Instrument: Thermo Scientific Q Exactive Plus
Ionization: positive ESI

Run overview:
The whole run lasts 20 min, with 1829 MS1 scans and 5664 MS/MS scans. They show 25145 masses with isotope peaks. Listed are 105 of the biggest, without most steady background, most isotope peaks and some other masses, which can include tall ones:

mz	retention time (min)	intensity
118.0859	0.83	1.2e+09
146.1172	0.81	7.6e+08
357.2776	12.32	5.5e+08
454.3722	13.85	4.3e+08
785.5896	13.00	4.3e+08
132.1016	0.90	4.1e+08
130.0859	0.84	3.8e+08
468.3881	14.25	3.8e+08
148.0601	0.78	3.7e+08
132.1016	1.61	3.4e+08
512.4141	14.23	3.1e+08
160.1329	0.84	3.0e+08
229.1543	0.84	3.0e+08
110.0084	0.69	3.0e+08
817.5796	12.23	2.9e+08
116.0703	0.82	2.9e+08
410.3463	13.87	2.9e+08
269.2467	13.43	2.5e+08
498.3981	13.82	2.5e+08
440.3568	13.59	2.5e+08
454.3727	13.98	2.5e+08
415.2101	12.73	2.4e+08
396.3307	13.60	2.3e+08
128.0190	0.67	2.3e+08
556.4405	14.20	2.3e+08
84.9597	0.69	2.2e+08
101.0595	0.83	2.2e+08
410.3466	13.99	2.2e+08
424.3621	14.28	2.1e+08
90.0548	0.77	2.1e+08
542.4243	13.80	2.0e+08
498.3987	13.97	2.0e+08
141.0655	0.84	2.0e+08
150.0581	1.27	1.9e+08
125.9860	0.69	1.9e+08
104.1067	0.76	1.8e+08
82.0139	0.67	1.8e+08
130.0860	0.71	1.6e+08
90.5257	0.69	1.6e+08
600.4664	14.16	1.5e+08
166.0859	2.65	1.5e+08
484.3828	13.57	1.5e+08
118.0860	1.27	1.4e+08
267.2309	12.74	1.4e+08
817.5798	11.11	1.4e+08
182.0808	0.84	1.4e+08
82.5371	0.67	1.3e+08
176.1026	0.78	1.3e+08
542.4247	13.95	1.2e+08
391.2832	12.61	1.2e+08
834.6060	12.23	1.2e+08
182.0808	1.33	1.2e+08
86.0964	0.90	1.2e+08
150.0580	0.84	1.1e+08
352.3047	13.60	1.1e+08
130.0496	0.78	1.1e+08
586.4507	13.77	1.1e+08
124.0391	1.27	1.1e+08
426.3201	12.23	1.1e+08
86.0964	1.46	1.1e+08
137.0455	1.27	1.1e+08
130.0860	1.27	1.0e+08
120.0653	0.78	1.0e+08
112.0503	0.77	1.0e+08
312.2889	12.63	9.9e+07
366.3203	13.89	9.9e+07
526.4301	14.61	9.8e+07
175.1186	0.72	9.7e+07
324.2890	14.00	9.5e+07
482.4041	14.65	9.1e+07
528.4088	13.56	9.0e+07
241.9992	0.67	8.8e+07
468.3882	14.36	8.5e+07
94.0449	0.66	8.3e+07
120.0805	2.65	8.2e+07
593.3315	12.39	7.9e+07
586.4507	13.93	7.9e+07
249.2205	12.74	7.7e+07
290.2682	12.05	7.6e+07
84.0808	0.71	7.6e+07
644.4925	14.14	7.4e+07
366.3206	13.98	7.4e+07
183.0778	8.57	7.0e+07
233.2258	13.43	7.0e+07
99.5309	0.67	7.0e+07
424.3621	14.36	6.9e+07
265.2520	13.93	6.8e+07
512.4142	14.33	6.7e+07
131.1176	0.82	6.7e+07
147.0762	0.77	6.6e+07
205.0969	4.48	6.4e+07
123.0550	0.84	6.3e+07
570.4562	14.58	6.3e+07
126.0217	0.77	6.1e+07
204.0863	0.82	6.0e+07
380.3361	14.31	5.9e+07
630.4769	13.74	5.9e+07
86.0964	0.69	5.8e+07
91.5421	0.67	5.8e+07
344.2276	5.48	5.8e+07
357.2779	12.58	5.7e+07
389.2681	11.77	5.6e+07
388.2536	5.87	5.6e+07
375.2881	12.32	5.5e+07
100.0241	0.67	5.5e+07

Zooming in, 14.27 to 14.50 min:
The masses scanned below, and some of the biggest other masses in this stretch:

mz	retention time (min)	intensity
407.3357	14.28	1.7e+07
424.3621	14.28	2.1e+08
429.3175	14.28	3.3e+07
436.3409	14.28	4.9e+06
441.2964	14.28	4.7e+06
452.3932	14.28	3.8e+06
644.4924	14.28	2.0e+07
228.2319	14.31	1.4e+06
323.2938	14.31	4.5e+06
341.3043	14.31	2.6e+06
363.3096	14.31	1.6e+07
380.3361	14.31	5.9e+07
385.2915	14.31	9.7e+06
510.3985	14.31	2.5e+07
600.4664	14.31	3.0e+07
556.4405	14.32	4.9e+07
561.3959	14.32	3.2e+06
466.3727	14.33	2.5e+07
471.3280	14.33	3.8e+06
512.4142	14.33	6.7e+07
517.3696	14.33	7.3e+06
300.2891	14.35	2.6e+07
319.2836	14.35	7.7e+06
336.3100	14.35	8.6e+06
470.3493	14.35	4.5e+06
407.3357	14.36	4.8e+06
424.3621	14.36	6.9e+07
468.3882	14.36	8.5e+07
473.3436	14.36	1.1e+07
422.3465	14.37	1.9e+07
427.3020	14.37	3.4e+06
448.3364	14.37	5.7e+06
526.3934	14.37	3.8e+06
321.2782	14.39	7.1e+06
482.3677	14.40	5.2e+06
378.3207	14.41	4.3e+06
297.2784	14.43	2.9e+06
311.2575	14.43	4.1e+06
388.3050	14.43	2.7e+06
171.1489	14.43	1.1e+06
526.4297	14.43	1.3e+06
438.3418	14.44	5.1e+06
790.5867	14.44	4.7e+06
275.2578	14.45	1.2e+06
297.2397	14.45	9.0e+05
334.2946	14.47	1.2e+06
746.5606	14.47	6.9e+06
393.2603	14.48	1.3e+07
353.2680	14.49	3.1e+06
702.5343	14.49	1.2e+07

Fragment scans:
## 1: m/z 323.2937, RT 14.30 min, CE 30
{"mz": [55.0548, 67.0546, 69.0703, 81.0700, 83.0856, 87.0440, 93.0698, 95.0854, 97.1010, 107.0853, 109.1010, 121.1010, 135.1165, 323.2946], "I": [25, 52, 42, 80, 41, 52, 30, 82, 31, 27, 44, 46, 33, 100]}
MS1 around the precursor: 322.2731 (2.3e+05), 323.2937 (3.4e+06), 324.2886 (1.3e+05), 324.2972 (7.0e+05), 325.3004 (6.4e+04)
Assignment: Composition C21H39O2+; not identified further. Class: Fatty Acyls.
Peak assignments: 55.0548 C4H7+; 67.0546 C5H7+; 69.0703 C5H9+; 81.0700 C6H9+; 83.0856 C6H11+; 87.0440 C4H7O2+; 93.0698 C7H9+; 95.0854 C7H11+; 97.1010 C7H13+; 107.0853 C8H11+; 109.1010 C8H13+; 121.1010 C9H13+; 135.1165 C10H15+ loss of C11H24O2; 323.2946 C21H39O2+ (precursor)

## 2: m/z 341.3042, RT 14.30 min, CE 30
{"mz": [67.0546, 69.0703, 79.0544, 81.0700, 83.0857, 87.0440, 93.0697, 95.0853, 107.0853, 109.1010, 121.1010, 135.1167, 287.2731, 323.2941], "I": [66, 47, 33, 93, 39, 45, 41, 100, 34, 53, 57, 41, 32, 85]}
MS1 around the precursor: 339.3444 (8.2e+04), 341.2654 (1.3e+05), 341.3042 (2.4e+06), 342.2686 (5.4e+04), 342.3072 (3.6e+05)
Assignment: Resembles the [M+H]+ spectrum of FA 22:1 (m/z 339.3258); the precursor differs by +O -CH2. That gives C21H40O3 ([M+H]+). The formula is firmer than the structure.
Peak assignments: 67.0546 C5H7+; 69.0703 C5H9+; 79.0544 C6H7+; 81.0700 C6H9+; 83.0857 C6H11+; 87.0440 C4H7O2+; 93.0697 C7H9+; 95.0853 C7H11+; 107.0853 C8H11+; 109.1010 C8H13+; 121.1010 C9H13+; 135.1167 C10H15+; 323.2941 C21H39O2+ loss of H2O

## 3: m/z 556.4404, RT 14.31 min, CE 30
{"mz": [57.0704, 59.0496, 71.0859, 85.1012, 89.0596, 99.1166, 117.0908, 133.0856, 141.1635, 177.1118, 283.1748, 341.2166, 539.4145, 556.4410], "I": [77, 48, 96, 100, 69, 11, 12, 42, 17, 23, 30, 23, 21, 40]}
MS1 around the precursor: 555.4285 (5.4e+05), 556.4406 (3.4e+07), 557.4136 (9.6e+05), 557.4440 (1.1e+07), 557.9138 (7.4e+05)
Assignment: Ion C28H62NO9+, likely [M+NH4]+ of C28H58O9; structure open. Class: Organooxygen compounds.
Candidates for C28H58O9 [M+NH4]+, with the chance of each: CCCCCCCCCCOCC(C)OCC(C)OCCOCCOCCOCCOCCOCCO (43%); Octaethylene glycol monododecyl ether, CCCCCCCCCCCCOCCOCCOCCOCCOCCOCCOCCOCCO (5%); none of these (52%)
Peak assignments: 57.0704 C4H9+; 59.0496 C3H7O+; 71.0859 C5H11+; 85.1012 C6H13+; 89.0596 C4H9O2+; 99.1166 C7H15+; 117.0908 C6H13O2+; 141.1635 C10H21+; 177.1118 C8H17O4+; 283.1748 C12H27O7+; 341.2166 C15H33O8+; 539.4145 C28H59O9+ loss of NH3; 556.4410 C28H62NO9+ (precursor)

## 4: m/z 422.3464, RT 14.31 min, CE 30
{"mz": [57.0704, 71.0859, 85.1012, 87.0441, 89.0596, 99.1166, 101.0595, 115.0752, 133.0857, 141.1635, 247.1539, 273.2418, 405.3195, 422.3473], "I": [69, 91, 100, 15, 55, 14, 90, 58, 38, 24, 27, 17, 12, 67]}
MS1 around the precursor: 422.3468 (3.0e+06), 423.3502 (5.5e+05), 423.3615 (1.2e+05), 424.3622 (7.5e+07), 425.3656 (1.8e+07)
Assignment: Best ion formula, uncertain: C22H48NO6+.
Peak assignments: 57.0704 C4H9+; 71.0859 C5H11+; 85.1012 C6H13+; 87.0441 C4H7O2+; 99.1166 C7H15+; 101.0595 C5H9O2+; 115.0752 C6H11O2+; 141.1635 C10H21+; 273.2418 C16H33O3+ loss of C6H15NO3; 405.3195 C22H45O6+ loss of NH3; 422.3473 C22H48NO6+ (precursor)

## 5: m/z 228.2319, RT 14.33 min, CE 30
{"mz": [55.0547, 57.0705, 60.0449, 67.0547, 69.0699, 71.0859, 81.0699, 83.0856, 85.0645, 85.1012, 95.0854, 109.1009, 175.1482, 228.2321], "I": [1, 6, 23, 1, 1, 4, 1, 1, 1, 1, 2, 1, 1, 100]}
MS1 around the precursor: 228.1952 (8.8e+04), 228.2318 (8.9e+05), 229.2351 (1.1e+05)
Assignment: Composition C14H30NO+; not identified further.
Candidates for C14H29NO [M+H]+, with the chance of each: N-dodecylacetamide, CCCCCCCCCCCCNC(C)=O (11%); none of these (89%)
Peak assignments: 57.0705 C4H9+ loss of C10H21NO; 60.0449 C2H6NO+ loss of C12H24; 69.0699 C5H9+ loss of C9H21NO; 71.0859 C5H11+ loss of C9H19NO; 81.0699 C6H9+; 83.0856 C6H11+ loss of C8H19NO; 85.1012 C6H13+ loss of C8H17NO; 95.0854 C7H11+; 109.1009 C8H13+; 228.2321 C14H30NO+ (precursor)

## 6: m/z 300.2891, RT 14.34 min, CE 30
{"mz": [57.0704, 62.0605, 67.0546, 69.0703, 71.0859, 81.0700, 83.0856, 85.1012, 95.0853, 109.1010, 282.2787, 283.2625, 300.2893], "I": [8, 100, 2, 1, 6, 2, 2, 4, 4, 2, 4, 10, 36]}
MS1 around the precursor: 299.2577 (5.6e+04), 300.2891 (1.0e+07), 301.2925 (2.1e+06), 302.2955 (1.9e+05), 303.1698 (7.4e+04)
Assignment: [M+H]+, C18H37NO2, CCCCCCCCCCCCCCCC(=O)NCCO, Palmitoylethanolamide [level 2] Branching and double-bond position are not determined by this spectrum. Belongs to Carboximidic acids and derivatives.
Peak assignments: 57.0704 C4H9+; 62.0605 C2H8NO+; 67.0546 C5H7+; 69.0703 C5H9+; 71.0859 C5H11+; 81.0700 C6H9+; 83.0856 C6H11+; 85.1012 C6H13+; 95.0853 C7H11+; 109.1010 C8H13+; 282.2787 C18H36NO+ loss of H2O; 283.2625 C18H35O2+ loss of NH3; 300.2893 C18H38NO2+ (precursor)

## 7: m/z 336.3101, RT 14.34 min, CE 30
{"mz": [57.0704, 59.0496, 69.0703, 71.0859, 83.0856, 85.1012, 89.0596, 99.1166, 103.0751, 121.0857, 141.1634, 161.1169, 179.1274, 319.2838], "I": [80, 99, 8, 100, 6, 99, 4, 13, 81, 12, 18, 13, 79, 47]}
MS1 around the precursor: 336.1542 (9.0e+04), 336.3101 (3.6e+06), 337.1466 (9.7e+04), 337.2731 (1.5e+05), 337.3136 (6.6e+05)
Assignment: Ion C18H42NO4+, likely [M+NH4]+ of C18H38O4; structure open.
Peak assignments: 57.0704 C4H9+; 59.0496 C3H7O+; 69.0703 C5H9+; 71.0859 C5H11+; 83.0856 C6H11+; 85.1012 C6H13+; 99.1166 C7H15+; 103.0751 C5H11O2+; 121.0857 C5H13O3+; 141.1634 C10H21+; 161.1169 C8H17O3+; 179.1274 C8H19O4+ loss of C10H23N; 319.2838 C18H39O4+ loss of NH3

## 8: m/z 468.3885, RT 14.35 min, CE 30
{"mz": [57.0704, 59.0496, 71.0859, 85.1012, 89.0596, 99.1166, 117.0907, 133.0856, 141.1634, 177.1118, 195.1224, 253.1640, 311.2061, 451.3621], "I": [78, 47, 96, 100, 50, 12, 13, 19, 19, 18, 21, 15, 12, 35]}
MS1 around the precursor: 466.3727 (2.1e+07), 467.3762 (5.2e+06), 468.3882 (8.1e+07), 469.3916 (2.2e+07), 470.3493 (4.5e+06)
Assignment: Ion C24H54NO7+, likely [M+NH4]+ of C24H50O7; structure open. Class: Organooxygen compounds.
Candidates for C24H50O7 [M+NH4]+, with the chance of each: CCCCCCCCCCOCC(C)OCC(C)OCCOCCOCCOCCO (in silico) (17%); none of these (83%)
Peak assignments: 57.0704 C4H9+; 59.0496 C3H7O+; 71.0859 C5H11+; 85.1012 C6H13+; 99.1166 C7H15+; 117.0907 C6H13O2+; 141.1634 C10H21+; 195.1224 C8H19O5+; 253.1640 C11H25O6+; 311.2061 C14H31O7+ loss of C10H23N; 451.3621 C24H51O7+ loss of NH3

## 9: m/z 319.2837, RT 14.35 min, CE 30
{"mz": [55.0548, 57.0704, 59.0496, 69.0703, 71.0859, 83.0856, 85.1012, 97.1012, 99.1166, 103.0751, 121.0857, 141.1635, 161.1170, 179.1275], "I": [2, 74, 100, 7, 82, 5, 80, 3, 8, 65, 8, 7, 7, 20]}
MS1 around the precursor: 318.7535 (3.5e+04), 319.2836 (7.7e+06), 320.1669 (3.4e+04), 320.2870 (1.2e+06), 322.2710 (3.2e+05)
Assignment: Appears at about the same time as scan 7, and the two masses fit one molecule, C18H38O4, as [M+NH4]+ there and [M+H]+ here. That would make the ion C18H39O4+.
Peak assignments: 57.0704 C4H9+; 59.0496 C3H7O+; 69.0703 C5H9+; 71.0859 C5H11+; 83.0856 C6H11+; 85.1012 C6H13+; 99.1166 C7H15+; 103.0751 C5H11O2+; 121.0857 C5H13O3+ loss of C13H26O; 141.1635 C10H21+ loss of C8H18O4; 161.1170 C8H17O3+ loss of C10H22O; 179.1275 C8H19O4+ loss of C10H20

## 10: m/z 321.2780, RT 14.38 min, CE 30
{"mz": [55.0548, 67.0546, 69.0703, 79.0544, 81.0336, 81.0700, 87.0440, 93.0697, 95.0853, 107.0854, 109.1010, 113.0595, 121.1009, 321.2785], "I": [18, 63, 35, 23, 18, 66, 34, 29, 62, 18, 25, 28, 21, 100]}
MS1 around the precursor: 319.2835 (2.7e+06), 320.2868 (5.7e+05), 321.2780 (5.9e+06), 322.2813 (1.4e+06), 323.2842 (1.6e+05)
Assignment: Composition C21H37O2+; not identified further.
Peak assignments: 55.0548 C4H7+; 67.0546 C5H7+; 69.0703 C5H9+; 79.0544 C6H7+; 81.0336 C5H5O+; 81.0700 C6H9+; 87.0440 C4H7O2+; 93.0697 C7H9+; 95.0853 C7H11+; 107.0854 C8H11+; 109.1010 C8H13+; 113.0595 C6H9O2+; 121.1009 C9H13+; 321.2785 C21H37O2+ (precursor)

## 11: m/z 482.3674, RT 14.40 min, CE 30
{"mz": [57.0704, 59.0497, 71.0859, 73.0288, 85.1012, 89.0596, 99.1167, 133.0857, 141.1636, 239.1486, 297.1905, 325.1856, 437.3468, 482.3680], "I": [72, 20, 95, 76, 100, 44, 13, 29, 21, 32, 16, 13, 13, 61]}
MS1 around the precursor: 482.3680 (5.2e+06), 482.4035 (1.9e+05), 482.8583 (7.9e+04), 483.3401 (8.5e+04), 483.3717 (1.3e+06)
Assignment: Ion C24H52NO8+, likely [M+NH4]+ of C24H48O8; structure open.
Peak assignments: 57.0704 C4H9+; 59.0497 C3H7O+; 71.0859 C5H11+; 73.0288 C3H5O2+; 85.1012 C6H13+; 89.0596 C4H9O2+; 99.1167 C7H15+; 141.1636 C10H21+; 239.1486 C10H23O6+; 297.1905 C13H29O7+ loss of C11H23NO; 325.1856 C14H29O8+ loss of C10H23N; 437.3468 C23H49O7+ loss of CH3NO; 482.3680 C24H52NO8+ (precursor)

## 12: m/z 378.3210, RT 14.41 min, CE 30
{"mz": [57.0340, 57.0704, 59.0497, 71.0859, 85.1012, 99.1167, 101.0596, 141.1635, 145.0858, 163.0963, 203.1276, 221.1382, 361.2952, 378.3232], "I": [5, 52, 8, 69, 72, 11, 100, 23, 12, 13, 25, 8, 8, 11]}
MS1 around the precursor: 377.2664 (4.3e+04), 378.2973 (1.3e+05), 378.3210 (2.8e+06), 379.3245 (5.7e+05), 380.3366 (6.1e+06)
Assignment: Ion C20H44NO5+, likely [M+NH4]+ of C20H40O5; structure open.
Peak assignments: 57.0340 C3H5O+; 57.0704 C4H9+; 59.0497 C3H7O+; 71.0859 C5H11+; 85.1012 C6H13+; 99.1167 C7H15+; 101.0596 C5H9O2+; 141.1635 C10H21+; 145.0858 C7H13O3+; 163.0963 C7H15O4+; 203.1276 C10H19O4+; 361.2952 C20H41O5+ loss of NH3; 378.3232 C20H44NO5+ (precursor)

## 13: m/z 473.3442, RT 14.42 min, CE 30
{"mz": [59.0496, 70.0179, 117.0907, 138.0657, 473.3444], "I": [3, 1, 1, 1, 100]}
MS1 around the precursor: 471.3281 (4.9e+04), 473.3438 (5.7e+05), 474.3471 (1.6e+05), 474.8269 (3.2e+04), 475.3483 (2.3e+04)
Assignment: Appears at about the same time as scan 8, and together they fit one molecule, C24H50O7, as [M+NH4]+ there and [M+Na]+ here. That would make the ion C24H50NaO7+.
Peak assignments: 59.0496 C3H7O+; 117.0907 C6H13O2+; 473.3444 C24H50NaO7+ (precursor)

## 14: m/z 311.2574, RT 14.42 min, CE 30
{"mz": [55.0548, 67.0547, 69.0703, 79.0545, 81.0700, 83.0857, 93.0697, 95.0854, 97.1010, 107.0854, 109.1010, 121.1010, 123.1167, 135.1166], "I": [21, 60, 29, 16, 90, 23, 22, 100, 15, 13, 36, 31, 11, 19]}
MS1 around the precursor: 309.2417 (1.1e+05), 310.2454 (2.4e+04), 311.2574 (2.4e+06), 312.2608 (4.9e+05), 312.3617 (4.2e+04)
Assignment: Composition C19H35O3+; not identified further. Class: Fatty Acyls.
Peak assignments: 55.0548 C4H7+; 67.0547 C5H7+; 69.0703 C5H9+; 79.0545 C6H7+; 81.0700 C6H9+; 83.0857 C6H11+; 93.0697 C7H9+; 95.0854 C7H11+; 97.1010 C7H13+; 107.0854 C8H11+; 109.1010 C8H13+; 121.1010 C9H13+ loss of C10H22O3; 123.1167 C9H15+ loss of C10H20O3; 135.1166 C10H15+ loss of C9H20O3

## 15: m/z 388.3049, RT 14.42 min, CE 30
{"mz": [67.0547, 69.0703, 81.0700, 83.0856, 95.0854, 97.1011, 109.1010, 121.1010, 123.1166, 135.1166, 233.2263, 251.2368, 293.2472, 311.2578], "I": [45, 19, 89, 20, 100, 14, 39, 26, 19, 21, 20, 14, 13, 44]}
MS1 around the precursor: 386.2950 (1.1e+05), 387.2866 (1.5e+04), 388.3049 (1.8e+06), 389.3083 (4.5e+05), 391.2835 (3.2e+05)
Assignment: [M+NH4]+ of C21H38O5; a weak lead is 1,4r-diacetoxy-2r-hydroxy-n-heptadeca-16-ene, C=CCCCCCCCCCCCC(CC(O)COC(C)=O)OC(C)=O or something close to it. Class: Fatty Acyls.
Candidates for C21H38O5 [M+NH4]+, with the chance of each: 1,4r-diacetoxy-2r-hydroxy-n-heptadeca-16-ene, C=CCCCCCCCCCCCC(CC(O)COC(C)=O)OC(C)=O (23%); 1,2r-diacetoxy-4r-hydroxy-n-heptadeca-16-ene, C=CCCCCCCCCCCCC(O)CC(COC(C)=O)OC(C)=O (10%); [(2R,4R)-2-acetyloxy-1-hydroxyheptadec-16-en-4-yl] acetate, C=CCCCCCCCCCCCC(CC(CO)OC(C)=O)OC(C)=O (6%); none of these (61%)
Peak assignments: 67.0547 C5H7+; 69.0703 C5H9+; 81.0700 C6H9+; 83.0856 C6H11+; 95.0854 C7H11+; 97.1011 C7H13+; 109.1010 C8H13+; 121.1010 C9H13+; 123.1166 C9H15+; 135.1166 C10H15+; 251.2368 C17H31O+ loss of C4H11NO4; 293.2472 C19H33O2+; 311.2578 C19H35O3+ loss of C2H7NO2

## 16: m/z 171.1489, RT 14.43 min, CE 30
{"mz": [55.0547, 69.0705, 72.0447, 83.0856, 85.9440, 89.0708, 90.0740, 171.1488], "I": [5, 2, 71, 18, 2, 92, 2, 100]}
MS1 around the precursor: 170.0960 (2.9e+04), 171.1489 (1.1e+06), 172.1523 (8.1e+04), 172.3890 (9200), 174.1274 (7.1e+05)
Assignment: Ion C9H19N2O+, likely [M+H]+ of C9H18N2O; structure open.
Candidates for C9H18N2O [M+H]+, with the chance of each: 3-Cyclohexyl-1,1-dimethylurea, CN(C)C(=O)NC1CCCCC1 (28%); none of these (72%)
Peak assignments: 55.0547 C4H7+ loss of C5H12N2O; 72.0447 C3H6NO+ loss of C6H13N; 83.0856 C6H11+ loss of C3H8N2O; 89.0708 C3H9N2O+ loss of C6H10; 171.1488 C9H19N2O+ (precursor)

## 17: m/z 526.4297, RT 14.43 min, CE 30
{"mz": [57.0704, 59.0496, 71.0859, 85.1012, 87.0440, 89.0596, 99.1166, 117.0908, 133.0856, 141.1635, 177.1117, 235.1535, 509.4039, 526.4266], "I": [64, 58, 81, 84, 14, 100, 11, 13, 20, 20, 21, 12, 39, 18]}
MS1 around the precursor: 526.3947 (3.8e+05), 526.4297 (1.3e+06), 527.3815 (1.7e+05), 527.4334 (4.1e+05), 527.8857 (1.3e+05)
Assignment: Ion C27H60NO8+, likely [M+NH4]+ of C27H56O8; structure open. Class: Organooxygen compounds.
Candidates for C27H56O8 [M+NH4]+, with the chance of each: CCCCCCCCCCOCC(C)OCC(C)OCC(C)OCCOCCOCCOCCO (in silico) (18%); none of these (82%)
Peak assignments: 57.0704 C4H9+; 59.0496 C3H7O+; 71.0859 C5H11+; 85.1012 C6H13+; 87.0440 C4H7O2+; 99.1166 C7H15+; 117.0908 C6H13O2+; 141.1635 C10H21+; 235.1535 C11H23O5+; 509.4039 C27H57O8+ loss of NH3; 526.4266 C27H60NO8+ (precursor)

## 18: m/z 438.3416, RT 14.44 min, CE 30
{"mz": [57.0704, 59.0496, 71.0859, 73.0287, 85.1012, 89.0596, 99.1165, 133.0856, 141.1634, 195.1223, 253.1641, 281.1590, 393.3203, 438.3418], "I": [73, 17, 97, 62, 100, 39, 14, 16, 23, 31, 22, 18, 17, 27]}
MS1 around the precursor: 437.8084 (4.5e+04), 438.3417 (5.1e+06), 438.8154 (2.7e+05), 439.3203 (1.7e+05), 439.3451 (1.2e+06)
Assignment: Ion C22H48NO7+, likely [M+NH4]+ of C22H44O7; structure open.
Peak assignments: 57.0704 C4H9+; 59.0496 C3H7O+; 71.0859 C5H11+; 73.0287 C3H5O2+; 85.1012 C6H13+; 89.0596 C4H9O2+; 99.1165 C7H15+; 141.1634 C10H21+; 195.1223 C8H19O5+; 253.1641 C11H25O6+ loss of C11H23NO; 281.1590 C12H25O7+ loss of C10H23N; 393.3203 C21H45O6+ loss of CH3NO; 438.3418 C22H48NO7+ (precursor)

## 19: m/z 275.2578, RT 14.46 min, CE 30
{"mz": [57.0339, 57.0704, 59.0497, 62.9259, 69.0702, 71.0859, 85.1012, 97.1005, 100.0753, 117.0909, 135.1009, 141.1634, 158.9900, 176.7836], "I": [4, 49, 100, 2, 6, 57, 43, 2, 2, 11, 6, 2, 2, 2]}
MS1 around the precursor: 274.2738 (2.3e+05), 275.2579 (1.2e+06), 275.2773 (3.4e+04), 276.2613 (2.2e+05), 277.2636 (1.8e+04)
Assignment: Ion C16H35O3+, likely [M+H]+ of C16H34O3; structure open.
Candidates for C16H34O3 [M+H]+, with the chance of each: 1-(1-decoxypropan-2-yloxy)propan-2-ol, CCCCCCCCCCOCC(C)OCC(C)O (11%); CC(C)CCCC(C)CCOCC(C)OCC(C)O (in silico) (8%); none of these (81%)
Peak assignments: 57.0339 C3H5O+; 57.0704 C4H9+; 59.0497 C3H7O+; 69.0702 C5H9+; 71.0859 C5H11+; 85.1012 C6H13+ loss of C10H22O3; 117.0909 C6H13O2+ loss of C10H22O; 135.1009 C6H15O3+ loss of C10H20

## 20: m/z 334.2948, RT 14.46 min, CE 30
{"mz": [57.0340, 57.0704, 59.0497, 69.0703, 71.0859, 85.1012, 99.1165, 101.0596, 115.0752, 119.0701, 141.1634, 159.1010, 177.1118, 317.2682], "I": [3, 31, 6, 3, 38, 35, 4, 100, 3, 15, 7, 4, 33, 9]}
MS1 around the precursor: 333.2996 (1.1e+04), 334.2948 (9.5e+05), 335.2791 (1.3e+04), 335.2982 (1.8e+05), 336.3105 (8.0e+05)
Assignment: Ion C18H40NO4+, likely [M+NH4]+ of C18H36O4; structure open.
Peak assignments: 57.0704 C4H9+; 59.0497 C3H7O+; 71.0859 C5H11+; 85.1012 C6H13+; 101.0596 C5H9O2+; 119.0701 C5H11O3+; 141.1634 C10H21+ loss of C8H19NO4; 317.2682 C18H37O4+ loss of NH3

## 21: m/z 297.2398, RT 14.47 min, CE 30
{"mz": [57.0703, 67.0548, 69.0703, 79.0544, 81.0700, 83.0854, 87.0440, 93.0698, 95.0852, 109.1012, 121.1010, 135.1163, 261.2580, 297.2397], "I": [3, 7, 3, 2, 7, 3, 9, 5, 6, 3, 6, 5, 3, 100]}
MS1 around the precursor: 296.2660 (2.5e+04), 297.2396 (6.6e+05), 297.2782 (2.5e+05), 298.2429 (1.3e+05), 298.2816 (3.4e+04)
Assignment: Ion C16H34NaO3+, likely [M+Na]+ of C16H34O3; structure open. Another ion of the same compound would help confirm this.
Peak assignments: 57.0703 C4H9+; 67.0548 C5H7+; 69.0703 C5H9+; 79.0544 C6H7+; 81.0700 C6H9+; 83.0854 C6H11+; 87.0440 C4H7O2+; 93.0698 C7H9+; 95.0852 C7H11+; 109.1012 C8H13+; 121.1010 C9H13+; 135.1163 C10H15+; 297.2397 C16H34NaO3+ (precursor)

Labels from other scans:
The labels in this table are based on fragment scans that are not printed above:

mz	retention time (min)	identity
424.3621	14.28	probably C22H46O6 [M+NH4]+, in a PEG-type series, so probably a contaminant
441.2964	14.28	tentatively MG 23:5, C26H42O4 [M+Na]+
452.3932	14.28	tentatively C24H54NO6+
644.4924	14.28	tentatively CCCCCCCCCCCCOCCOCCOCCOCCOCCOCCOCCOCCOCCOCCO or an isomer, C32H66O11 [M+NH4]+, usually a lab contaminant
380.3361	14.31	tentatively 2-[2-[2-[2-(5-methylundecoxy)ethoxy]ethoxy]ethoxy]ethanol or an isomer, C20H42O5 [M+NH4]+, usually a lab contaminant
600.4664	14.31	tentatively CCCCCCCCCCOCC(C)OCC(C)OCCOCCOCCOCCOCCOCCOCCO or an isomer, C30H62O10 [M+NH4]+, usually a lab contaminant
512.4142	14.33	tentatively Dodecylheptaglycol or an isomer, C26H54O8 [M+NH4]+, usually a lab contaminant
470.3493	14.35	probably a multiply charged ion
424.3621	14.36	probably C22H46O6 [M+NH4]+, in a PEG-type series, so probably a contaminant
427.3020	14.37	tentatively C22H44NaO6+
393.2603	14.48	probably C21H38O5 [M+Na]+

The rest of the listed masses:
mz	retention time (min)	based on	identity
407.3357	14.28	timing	probably [M+H]+ of the molecule that gives 424.3621 (C22H46O6), in a PEG-type series, so probably a contaminant
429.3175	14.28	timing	probably [M+Na]+ of the molecule that gives 424.3621 (C22H46O6), in a PEG-type series, so probably a contaminant
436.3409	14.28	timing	probably [M+NH4]+ of the molecule that gives 441.2964 (tentatively MG 23:5)
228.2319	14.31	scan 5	C14H30NO+
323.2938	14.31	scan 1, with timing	probably [M+H-H2O]+ of the molecule that gives 341.3043 (C21H40O3)
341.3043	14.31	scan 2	probably C21H40O3 [M+H]+
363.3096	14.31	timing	probably [M+H]+ of the molecule that gives 380.3361 (C20H42O5), usually a lab contaminant
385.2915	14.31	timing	probably [M+Na]+ of the molecule that gives 380.3361 (C20H42O5), usually a lab contaminant
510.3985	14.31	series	probably a PEG-type polymer or detergent, one of a series 44.026 Da apart in neutral mass
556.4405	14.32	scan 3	probably C28H58O9 [M+NH4]+, in a PEG-type series, so probably a contaminant
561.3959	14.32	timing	probably [M+Na]+ of the molecule that gives 556.4405 (C28H58O9), in a PEG-type series, so probably a contaminant
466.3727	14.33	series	probably a PEG-type polymer or detergent, one of a series 44.026 Da apart in neutral mass
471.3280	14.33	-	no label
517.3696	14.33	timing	probably [M+Na]+ of the molecule that gives 512.4142 (tentatively Dodecylheptaglycol or an isomer), usually a lab contaminant
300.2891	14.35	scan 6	putatively Palmitoylethanolamide or an isomer, C18H37NO2 [M+H]+
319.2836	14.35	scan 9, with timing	probably [M+H]+ of the molecule that gives 336.3100 (C18H38O4), in a PEG-type series, so probably a contaminant
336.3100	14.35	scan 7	probably C18H38O4 [M+NH4]+, in a PEG-type series, so probably a contaminant
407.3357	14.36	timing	probably [M+H]+ of the molecule that gives 424.3621 (C22H46O6), in a PEG-type series, so probably a contaminant
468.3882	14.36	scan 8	probably C24H50O7 [M+NH4]+, in a PEG-type series, so probably a contaminant
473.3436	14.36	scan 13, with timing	probably [M+Na]+ of the molecule that gives 468.3882 (C24H50O7), in a PEG-type series, so probably a contaminant
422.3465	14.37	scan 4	tentatively C22H48NO6+, in a PEG-type series, so probably a contaminant
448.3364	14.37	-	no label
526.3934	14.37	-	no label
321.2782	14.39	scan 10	C21H37O2+
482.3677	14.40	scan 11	probably C24H48O8 [M+NH4]+
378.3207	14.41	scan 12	probably C20H40O5 [M+NH4]+, in a PEG-type series, so probably a contaminant
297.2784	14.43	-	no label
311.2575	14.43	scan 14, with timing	C19H35O3+, probably an in-source fragment of the molecule that gives 388.3050 (tentatively 1,4r-diacetoxy-2r-hydroxy-n-heptadeca-16-ene or an isomer)
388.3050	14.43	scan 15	tentatively 1,4r-diacetoxy-2r-hydroxy-n-heptadeca-16-ene or an isomer, C21H38O5 [M+NH4]+
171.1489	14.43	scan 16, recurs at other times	probably C9H18N2O [M+H]+ (perhaps background, or a peak's tail)
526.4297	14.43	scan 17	probably C27H56O8 [M+NH4]+
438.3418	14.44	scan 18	probably C22H44O7 [M+NH4]+
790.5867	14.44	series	probably a PEG-type polymer or detergent, one of a series 44.026 Da apart in neutral mass
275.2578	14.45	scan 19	probably C16H34O3 [M+H]+
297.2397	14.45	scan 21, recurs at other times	probably C16H34O3 [M+Na]+ (perhaps background, or a peak's tail)
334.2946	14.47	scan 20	probably C18H36O4 [M+NH4]+
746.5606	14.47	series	probably a PEG-type polymer or detergent, one of a series 44.026 Da apart in neutral mass
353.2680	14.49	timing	probably [M+H-H2O]+ of the molecule that gives 393.2603 (C21H38O5)
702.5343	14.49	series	probably a PEG-type polymer or detergent, one of a series 44.026 Da apart in neutral mass

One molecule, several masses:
- At 14.28 min, 2 masses probably come from one molecule, tentatively MG 23:5 (C26H42O4): 441.2964 [M+Na]+ and 436.3409 [M+NH4]+.
- At 14.28 min, 3 masses probably come from one molecule, C22H46O6, in a PEG-type series, so probably a contaminant: 424.3621 [M+NH4]+, 407.3357 [M+H]+ and 429.3175 [M+Na]+.
- At 14.31 min, 3 masses probably come from one molecule, tentatively 2-[2-[2-[2-(5-methylundecoxy)ethoxy]ethoxy]ethoxy]ethanol or an isomer (C20H42O5), usually a lab contaminant: 380.3361 [M+NH4]+, 363.3096 [M+H]+ and 385.2915 [M+Na]+.
- At 14.31 min, 2 masses probably come from one molecule, C21H40O3: 341.3043 [M+H]+ and 323.2938 [M+H-H2O]+.
- At 14.32 min, 2 masses probably come from one molecule, C28H58O9, in a PEG-type series, so probably a contaminant: 556.4405 [M+NH4]+ and 561.3959 [M+Na]+.
- At 14.33 min, 2 masses probably come from one molecule, tentatively Dodecylheptaglycol or an isomer (C26H54O8), usually a lab contaminant: 512.4142 [M+NH4]+ and 517.3696 [M+Na]+.
- At 14.35 min, 2 masses probably come from one molecule, C18H38O4, in a PEG-type series, so probably a contaminant: 336.3100 [M+NH4]+ and 319.2836 [M+H]+.
- At 14.36 min, 2 masses probably come from one molecule, C24H50O7, in a PEG-type series, so probably a contaminant: 468.3882 [M+NH4]+ and 473.3436 [M+Na]+.
- At 14.36 min, 2 masses probably come from one molecule, C22H46O6, in a PEG-type series, so probably a contaminant: 424.3621 [M+NH4]+ and 407.3357 [M+H]+.
- At 14.43 min, 2 masses probably come from one molecule, tentatively 1,4r-diacetoxy-2r-hydroxy-n-heptadeca-16-ene or an isomer (C21H38O5): 388.3050 [M+NH4]+ and 311.2575 fragment.
- At 14.48 min, 2 masses probably come from one molecule, C21H38O5: 393.2603 [M+Na]+ and 353.2680 [M+H-H2O]+.